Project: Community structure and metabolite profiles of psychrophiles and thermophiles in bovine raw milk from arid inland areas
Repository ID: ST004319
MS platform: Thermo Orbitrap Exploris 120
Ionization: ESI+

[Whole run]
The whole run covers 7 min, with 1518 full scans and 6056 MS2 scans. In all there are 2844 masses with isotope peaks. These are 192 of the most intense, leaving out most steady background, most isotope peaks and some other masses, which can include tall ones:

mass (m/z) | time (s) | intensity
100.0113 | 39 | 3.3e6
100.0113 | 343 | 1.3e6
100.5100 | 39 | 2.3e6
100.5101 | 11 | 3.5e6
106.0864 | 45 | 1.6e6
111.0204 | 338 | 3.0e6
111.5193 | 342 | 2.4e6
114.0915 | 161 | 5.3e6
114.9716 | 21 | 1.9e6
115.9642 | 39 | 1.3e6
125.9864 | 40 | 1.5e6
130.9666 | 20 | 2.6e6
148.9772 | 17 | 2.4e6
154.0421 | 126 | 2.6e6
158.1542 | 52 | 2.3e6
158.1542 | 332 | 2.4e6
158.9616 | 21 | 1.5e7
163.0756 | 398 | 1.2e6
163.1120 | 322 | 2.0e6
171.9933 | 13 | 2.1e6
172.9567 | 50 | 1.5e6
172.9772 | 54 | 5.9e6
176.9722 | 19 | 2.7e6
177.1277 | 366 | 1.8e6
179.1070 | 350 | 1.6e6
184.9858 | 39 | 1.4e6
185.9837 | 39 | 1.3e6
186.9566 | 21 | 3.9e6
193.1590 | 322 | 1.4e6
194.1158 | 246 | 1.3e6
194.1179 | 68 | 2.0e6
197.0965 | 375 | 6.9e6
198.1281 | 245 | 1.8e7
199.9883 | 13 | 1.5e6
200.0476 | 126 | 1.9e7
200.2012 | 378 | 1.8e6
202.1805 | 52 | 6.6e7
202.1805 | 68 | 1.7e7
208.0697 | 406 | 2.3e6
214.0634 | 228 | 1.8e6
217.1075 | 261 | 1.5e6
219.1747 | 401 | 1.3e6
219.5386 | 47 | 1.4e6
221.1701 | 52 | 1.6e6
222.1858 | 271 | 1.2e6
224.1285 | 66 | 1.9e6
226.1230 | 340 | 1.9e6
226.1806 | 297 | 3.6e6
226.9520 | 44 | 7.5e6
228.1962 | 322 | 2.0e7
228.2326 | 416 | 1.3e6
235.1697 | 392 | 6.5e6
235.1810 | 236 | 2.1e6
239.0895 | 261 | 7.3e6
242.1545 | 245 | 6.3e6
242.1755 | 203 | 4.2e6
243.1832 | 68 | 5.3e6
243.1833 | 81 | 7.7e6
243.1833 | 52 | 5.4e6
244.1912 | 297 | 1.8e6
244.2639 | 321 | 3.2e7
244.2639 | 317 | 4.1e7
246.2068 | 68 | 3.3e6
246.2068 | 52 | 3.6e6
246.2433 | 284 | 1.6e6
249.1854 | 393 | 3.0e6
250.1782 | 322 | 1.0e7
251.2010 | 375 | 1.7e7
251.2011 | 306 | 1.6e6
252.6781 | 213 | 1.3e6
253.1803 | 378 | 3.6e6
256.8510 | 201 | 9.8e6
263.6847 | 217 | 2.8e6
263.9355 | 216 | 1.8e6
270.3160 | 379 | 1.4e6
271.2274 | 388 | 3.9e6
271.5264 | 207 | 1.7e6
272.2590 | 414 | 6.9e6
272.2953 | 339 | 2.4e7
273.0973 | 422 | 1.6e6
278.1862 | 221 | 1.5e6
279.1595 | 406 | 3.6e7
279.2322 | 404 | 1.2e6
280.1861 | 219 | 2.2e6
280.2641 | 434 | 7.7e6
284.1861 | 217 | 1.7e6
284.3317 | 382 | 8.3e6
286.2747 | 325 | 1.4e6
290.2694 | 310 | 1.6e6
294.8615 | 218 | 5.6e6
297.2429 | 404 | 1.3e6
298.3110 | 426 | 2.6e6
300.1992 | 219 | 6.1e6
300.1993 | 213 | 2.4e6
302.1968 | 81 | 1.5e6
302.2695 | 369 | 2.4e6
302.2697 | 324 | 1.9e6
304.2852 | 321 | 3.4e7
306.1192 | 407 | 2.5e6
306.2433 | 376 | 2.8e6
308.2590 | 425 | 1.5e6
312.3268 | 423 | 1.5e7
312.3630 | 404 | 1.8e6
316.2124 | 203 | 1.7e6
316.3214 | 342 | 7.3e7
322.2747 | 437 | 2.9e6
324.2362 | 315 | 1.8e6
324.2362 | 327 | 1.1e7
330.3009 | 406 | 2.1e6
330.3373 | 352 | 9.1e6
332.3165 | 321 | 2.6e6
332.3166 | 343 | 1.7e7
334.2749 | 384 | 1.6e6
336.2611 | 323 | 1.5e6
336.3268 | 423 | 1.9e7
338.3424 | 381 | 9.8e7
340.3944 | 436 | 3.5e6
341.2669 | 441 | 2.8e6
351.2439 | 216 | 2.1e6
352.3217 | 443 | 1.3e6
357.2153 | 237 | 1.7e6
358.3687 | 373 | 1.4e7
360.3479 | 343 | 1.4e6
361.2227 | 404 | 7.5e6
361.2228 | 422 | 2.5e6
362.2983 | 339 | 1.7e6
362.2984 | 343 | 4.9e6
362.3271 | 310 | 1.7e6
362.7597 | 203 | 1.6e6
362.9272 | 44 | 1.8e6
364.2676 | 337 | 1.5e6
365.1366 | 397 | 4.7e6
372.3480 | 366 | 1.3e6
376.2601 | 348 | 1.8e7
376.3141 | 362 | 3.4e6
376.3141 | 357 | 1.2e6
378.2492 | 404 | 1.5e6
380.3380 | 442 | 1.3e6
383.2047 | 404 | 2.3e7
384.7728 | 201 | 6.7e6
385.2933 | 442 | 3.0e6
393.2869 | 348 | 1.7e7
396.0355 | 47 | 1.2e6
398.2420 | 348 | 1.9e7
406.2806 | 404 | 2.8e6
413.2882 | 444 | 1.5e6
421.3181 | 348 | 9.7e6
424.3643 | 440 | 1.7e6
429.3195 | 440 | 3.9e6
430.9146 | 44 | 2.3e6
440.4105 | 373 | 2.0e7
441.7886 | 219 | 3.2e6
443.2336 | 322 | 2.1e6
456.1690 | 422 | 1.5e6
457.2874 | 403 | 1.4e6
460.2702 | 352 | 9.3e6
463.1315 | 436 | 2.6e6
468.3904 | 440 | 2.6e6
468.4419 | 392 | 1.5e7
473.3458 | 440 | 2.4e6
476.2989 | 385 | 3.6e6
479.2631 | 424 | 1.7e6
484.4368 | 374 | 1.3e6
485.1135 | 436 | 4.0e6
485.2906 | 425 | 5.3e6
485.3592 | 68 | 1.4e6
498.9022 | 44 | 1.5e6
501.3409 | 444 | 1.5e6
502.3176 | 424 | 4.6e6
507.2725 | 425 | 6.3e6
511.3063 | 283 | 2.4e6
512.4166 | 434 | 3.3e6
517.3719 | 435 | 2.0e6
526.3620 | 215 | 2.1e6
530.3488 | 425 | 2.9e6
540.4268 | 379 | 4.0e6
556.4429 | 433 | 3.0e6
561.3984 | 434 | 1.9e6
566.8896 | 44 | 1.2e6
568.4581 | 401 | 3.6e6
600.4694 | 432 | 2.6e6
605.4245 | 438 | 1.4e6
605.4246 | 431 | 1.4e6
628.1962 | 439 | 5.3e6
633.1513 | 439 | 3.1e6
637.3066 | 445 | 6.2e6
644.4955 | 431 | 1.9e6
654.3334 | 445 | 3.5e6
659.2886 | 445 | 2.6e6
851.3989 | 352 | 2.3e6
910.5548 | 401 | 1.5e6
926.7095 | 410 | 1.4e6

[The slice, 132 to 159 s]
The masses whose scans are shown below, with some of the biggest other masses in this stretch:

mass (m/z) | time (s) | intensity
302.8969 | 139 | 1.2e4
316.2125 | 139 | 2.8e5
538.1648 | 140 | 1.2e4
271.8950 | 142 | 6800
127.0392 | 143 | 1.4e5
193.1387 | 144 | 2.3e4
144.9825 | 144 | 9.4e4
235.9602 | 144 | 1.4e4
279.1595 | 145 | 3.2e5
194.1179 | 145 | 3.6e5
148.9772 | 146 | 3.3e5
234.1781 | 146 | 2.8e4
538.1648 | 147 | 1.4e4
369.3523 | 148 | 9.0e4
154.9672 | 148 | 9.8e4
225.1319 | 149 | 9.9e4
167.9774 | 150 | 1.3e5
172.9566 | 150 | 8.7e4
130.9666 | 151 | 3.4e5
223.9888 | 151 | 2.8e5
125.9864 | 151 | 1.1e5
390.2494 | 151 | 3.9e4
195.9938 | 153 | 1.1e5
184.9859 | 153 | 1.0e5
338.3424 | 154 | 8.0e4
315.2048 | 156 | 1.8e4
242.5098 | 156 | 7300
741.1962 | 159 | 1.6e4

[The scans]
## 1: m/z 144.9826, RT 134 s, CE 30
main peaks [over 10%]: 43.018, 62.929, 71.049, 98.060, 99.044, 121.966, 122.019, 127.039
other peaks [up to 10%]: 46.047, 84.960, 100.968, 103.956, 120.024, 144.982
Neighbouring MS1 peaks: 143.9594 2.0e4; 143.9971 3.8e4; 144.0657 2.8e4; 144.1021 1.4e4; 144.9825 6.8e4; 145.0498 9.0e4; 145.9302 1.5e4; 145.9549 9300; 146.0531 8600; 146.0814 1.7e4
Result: Reads as inorganic or metal-containing ion. This scan alone may not settle the call. The spectrum may be mixed.

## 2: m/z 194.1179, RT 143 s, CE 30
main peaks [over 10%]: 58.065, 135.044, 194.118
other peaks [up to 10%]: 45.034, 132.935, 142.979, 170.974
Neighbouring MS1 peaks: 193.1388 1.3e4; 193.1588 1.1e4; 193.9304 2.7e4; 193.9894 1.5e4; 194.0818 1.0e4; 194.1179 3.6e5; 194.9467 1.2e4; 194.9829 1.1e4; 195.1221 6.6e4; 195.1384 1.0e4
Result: Tentatively (4-carboxyphenyl)methyl-trimethylazanium, C[N+](C)(C)Cc1ccc(C(=O)O)cc1 (C11H16NO2, [M]+).
Annotated peaks:
- 45.034 C2H5O+
- 58.065 C3H8N+
- 135.044 C8H7O2+ (C3H9N lost)
- 194.118 C11H16NO2+ (precursor)
Candidates for C11H16NO2 [M]+, with the chance of each:
- (4-carboxyphenyl)methyl-trimethylazanium, C[N+](C)(C)Cc1ccc(C(=O)O)cc1: 0.56
- (3-carboxyphenyl)methyl-trimethylazanium, C[N+](C)(C)Cc1cccc(C(=O)O)c1: 0.06
- not listed: 0.38

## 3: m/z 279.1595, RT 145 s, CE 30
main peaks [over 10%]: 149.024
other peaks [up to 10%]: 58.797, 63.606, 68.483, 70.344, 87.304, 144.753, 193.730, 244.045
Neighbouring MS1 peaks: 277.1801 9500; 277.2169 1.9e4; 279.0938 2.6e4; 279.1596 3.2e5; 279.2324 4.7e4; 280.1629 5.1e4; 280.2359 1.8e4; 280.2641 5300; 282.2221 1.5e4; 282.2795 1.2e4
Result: Likely formula C16H22O4 ([M+H]+, ion C16H23O4+). Class: Benzene and substituted derivatives. This scan alone may not settle the call.
Annotated peaks:
- 149.024 C8H5O3+
Candidates for C16H22O4 [M+H]+, with the chance of each:
- Dibutyl phthalate, CCCCOC(=O)c1ccccc1C(=O)OCCCC: 0.39
- Diisobutyl phthalate, CC(C)COC(=O)c1ccccc1C(=O)OCC(C)C: 0.04
- not listed: 0.57

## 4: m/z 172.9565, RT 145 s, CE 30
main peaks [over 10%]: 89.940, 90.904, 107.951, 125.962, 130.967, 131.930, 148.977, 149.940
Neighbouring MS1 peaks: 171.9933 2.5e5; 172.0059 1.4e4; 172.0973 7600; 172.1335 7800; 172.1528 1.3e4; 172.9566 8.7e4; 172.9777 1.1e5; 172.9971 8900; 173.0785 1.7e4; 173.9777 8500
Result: Reads as inorganic or metal-containing ion. The spectrum may be mixed.

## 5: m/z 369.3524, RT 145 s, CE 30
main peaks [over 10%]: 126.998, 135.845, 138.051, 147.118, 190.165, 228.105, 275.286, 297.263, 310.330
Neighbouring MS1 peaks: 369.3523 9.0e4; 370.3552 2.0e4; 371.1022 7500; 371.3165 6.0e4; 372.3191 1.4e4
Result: Best ion formula, uncertain: C27H45+. This scan alone may not settle the call. Some main peaks are unassigned, so the spectrum may be mixed.

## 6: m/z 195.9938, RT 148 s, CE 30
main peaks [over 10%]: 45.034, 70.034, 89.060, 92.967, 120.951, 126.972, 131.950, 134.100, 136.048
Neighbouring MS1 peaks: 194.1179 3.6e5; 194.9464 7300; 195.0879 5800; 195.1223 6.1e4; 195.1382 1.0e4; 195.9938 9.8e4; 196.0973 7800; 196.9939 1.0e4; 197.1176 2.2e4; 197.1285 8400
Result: Reads as inorganic or metal-containing ion. This scan alone may not settle the call.

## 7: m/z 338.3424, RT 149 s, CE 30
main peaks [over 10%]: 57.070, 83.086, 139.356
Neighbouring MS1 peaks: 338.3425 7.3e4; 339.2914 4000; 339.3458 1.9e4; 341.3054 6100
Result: Best ion formula, uncertain: C22H44NO+. This scan alone may not settle the call.
Annotated peaks:
- 57.070 C4H9+
- 83.086 C6H11+

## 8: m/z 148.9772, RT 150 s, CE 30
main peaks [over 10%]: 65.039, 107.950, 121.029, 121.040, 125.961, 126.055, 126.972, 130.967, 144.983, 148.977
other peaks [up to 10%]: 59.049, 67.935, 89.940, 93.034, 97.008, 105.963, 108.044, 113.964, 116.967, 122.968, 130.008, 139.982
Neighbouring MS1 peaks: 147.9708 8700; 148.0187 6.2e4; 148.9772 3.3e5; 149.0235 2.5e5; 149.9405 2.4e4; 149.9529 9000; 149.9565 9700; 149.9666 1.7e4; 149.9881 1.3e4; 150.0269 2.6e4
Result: Probably not a sample metabolite as such: iron adduct ion, FeC3H6N2Na+. This scan alone may not settle the call.

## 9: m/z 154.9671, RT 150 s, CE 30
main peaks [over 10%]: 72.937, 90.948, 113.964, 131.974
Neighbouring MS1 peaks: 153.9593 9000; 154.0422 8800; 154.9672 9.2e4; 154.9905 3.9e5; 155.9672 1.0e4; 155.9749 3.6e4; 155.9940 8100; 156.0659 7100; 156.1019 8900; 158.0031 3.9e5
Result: Reads as inorganic or metal-containing ion. The spectrum may be mixed.

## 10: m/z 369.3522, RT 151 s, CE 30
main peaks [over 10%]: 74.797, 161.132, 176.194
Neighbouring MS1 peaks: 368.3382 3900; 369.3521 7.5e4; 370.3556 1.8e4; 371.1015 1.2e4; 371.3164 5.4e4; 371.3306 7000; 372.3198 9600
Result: Best ion formula, uncertain: C27H45+. This scan alone may not settle the call. Some main peaks are unassigned, so the spectrum may be mixed.

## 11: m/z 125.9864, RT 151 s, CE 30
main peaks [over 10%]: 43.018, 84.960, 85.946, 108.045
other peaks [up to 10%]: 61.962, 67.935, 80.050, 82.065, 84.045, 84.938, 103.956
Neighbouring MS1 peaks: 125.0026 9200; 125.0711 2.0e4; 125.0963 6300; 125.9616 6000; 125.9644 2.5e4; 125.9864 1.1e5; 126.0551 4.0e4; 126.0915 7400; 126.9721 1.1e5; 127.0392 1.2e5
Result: Reads as inorganic or metal-containing ion.

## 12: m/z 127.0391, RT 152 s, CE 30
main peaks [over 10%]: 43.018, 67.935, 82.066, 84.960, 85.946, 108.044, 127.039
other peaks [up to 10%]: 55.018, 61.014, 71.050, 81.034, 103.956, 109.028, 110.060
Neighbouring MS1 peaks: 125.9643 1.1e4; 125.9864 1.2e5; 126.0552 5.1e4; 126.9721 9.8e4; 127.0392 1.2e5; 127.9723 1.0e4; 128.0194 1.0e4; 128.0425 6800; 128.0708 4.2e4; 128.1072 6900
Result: Composition C6H7O3+; not identified further.

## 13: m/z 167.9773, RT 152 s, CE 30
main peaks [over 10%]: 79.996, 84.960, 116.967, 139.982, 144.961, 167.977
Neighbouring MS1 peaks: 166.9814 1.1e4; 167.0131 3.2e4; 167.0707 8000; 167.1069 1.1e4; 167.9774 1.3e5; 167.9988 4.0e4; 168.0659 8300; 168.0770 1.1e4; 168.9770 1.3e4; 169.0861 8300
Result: Reads as inorganic or metal-containing ion.

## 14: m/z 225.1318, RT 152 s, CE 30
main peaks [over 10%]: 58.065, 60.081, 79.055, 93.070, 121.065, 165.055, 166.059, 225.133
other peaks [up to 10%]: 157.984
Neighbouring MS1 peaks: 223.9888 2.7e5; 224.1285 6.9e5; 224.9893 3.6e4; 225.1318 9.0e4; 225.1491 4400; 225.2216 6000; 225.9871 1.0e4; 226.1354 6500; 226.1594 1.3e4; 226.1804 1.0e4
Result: Composition C12H18NO3+; not identified further. What was isolated is the M+1 isotope of that ion.

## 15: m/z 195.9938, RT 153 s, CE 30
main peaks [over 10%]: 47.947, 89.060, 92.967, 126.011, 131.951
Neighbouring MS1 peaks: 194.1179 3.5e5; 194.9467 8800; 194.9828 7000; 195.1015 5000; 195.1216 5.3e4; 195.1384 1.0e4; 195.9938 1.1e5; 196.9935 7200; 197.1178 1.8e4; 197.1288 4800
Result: Reads as inorganic or metal-containing ion. This scan alone may not settle the call.

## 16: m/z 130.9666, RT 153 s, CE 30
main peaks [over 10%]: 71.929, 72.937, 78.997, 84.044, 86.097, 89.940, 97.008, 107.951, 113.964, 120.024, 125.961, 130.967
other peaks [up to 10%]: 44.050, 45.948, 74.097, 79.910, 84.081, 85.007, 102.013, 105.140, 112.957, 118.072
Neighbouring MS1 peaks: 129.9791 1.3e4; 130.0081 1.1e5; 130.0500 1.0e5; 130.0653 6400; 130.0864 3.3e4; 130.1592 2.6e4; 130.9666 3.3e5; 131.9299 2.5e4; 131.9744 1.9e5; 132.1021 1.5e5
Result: No annotation.

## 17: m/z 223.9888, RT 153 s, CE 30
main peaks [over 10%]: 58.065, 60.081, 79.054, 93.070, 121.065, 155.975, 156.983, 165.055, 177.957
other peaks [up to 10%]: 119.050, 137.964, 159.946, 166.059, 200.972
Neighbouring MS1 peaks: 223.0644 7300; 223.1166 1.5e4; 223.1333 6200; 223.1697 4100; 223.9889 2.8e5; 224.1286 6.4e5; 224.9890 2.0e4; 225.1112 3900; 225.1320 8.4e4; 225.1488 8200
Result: Unassigned. The spectrum may be mixed.

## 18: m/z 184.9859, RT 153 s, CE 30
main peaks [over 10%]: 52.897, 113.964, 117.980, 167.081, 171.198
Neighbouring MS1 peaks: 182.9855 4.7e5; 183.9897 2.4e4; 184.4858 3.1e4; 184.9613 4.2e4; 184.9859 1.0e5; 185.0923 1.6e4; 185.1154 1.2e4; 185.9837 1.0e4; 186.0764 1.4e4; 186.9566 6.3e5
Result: Reads as inorganic or metal-containing ion. The spectrum may be mixed.

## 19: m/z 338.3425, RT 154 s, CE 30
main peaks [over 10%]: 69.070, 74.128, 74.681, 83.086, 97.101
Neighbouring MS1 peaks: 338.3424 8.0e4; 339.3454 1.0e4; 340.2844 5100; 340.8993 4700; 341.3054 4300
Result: Composition C22H44NO+; not identified further.
Annotated peaks:
- 69.070 C5H9+
- 83.086 C6H11+
- 97.101 C7H13+

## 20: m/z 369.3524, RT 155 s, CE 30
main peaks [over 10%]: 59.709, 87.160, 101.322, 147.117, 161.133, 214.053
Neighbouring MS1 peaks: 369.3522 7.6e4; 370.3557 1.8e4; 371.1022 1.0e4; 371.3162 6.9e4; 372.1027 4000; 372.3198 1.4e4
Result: Best ion formula, uncertain: C27H45+. Some main peaks are unassigned, so the spectrum may be mixed.

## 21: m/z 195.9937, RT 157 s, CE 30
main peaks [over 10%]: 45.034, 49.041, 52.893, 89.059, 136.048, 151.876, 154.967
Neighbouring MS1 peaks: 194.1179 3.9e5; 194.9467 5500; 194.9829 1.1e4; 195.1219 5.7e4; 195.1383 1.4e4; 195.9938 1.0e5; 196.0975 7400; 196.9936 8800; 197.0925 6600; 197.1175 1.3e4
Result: Reads as inorganic or metal-containing ion. This scan alone may not settle the call.

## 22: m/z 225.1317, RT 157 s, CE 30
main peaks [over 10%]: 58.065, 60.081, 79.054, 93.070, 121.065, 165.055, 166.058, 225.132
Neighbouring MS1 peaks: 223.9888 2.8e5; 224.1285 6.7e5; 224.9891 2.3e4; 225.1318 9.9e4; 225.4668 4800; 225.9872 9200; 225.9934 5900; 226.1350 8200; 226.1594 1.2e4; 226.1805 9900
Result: Composition C12H18NO3+; not identified further. What was isolated is the M+1 isotope of that ion.

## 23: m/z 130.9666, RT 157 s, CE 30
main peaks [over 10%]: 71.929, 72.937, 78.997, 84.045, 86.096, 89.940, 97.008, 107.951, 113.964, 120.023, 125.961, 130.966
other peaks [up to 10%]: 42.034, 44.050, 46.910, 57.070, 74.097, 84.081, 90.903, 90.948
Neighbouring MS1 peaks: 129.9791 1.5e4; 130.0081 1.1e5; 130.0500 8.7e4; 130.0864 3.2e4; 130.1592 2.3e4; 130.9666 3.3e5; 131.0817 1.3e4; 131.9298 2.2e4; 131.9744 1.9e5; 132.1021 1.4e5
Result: Unassigned.

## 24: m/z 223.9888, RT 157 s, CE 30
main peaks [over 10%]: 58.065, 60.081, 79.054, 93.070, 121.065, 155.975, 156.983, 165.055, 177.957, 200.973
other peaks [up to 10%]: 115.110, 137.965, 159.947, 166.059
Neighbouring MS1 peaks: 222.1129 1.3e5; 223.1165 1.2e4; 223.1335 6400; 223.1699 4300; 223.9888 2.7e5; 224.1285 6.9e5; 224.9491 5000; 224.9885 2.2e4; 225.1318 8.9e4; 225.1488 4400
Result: Unassigned. The spectrum may be mixed.

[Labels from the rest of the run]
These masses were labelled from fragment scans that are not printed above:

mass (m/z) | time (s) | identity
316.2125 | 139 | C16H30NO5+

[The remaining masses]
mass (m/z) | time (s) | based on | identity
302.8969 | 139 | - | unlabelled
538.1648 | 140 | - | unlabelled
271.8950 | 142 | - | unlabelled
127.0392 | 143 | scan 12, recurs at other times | probably C6H7O3+ (perhaps background, or a peak's tail)
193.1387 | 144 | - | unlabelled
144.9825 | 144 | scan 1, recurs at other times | probably an inorganic or metal-containing ion (perhaps background, or a peak's tail)
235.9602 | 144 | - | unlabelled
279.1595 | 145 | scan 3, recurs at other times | probably C16H22O4 [M+H]+ (perhaps background, or a peak's tail)
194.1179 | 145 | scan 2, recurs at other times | tentatively (4-carboxyphenyl)methyl-trimethylazanium, C11H16NO2 [M]+, usually a lab contaminant (perhaps background, or a peak's tail)
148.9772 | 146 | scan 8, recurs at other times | probably an iron adduct ion (perhaps background, or a peak's tail)
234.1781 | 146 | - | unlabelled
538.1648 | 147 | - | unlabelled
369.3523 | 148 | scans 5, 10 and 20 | tentatively C27H45+ (the spectrum may be mixed)
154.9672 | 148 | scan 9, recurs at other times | probably an inorganic or metal-containing ion (perhaps background, or a peak's tail)
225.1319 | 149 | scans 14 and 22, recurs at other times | perhaps an isotope peak of C12H18NO3+ (perhaps background, or a peak's tail)
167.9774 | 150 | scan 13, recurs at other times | probably an inorganic or metal-containing ion (perhaps background, or a peak's tail)
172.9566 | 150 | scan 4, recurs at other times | probably an inorganic or metal-containing ion (perhaps background, or a peak's tail)
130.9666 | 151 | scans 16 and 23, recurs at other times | unlabelled (perhaps background, or a peak's tail)
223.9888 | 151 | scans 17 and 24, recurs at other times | unlabelled (perhaps background, or a peak's tail)
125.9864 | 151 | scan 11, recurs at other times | probably an inorganic or metal-containing ion (perhaps background, or a peak's tail)
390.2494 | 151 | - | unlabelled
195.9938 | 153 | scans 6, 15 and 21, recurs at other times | probably an inorganic or metal-containing ion (perhaps background, or a peak's tail)
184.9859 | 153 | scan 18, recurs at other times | probably an inorganic or metal-containing ion (perhaps background, or a peak's tail)
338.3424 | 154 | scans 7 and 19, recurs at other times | tentatively C22H44NO+ (perhaps background, or a peak's tail)
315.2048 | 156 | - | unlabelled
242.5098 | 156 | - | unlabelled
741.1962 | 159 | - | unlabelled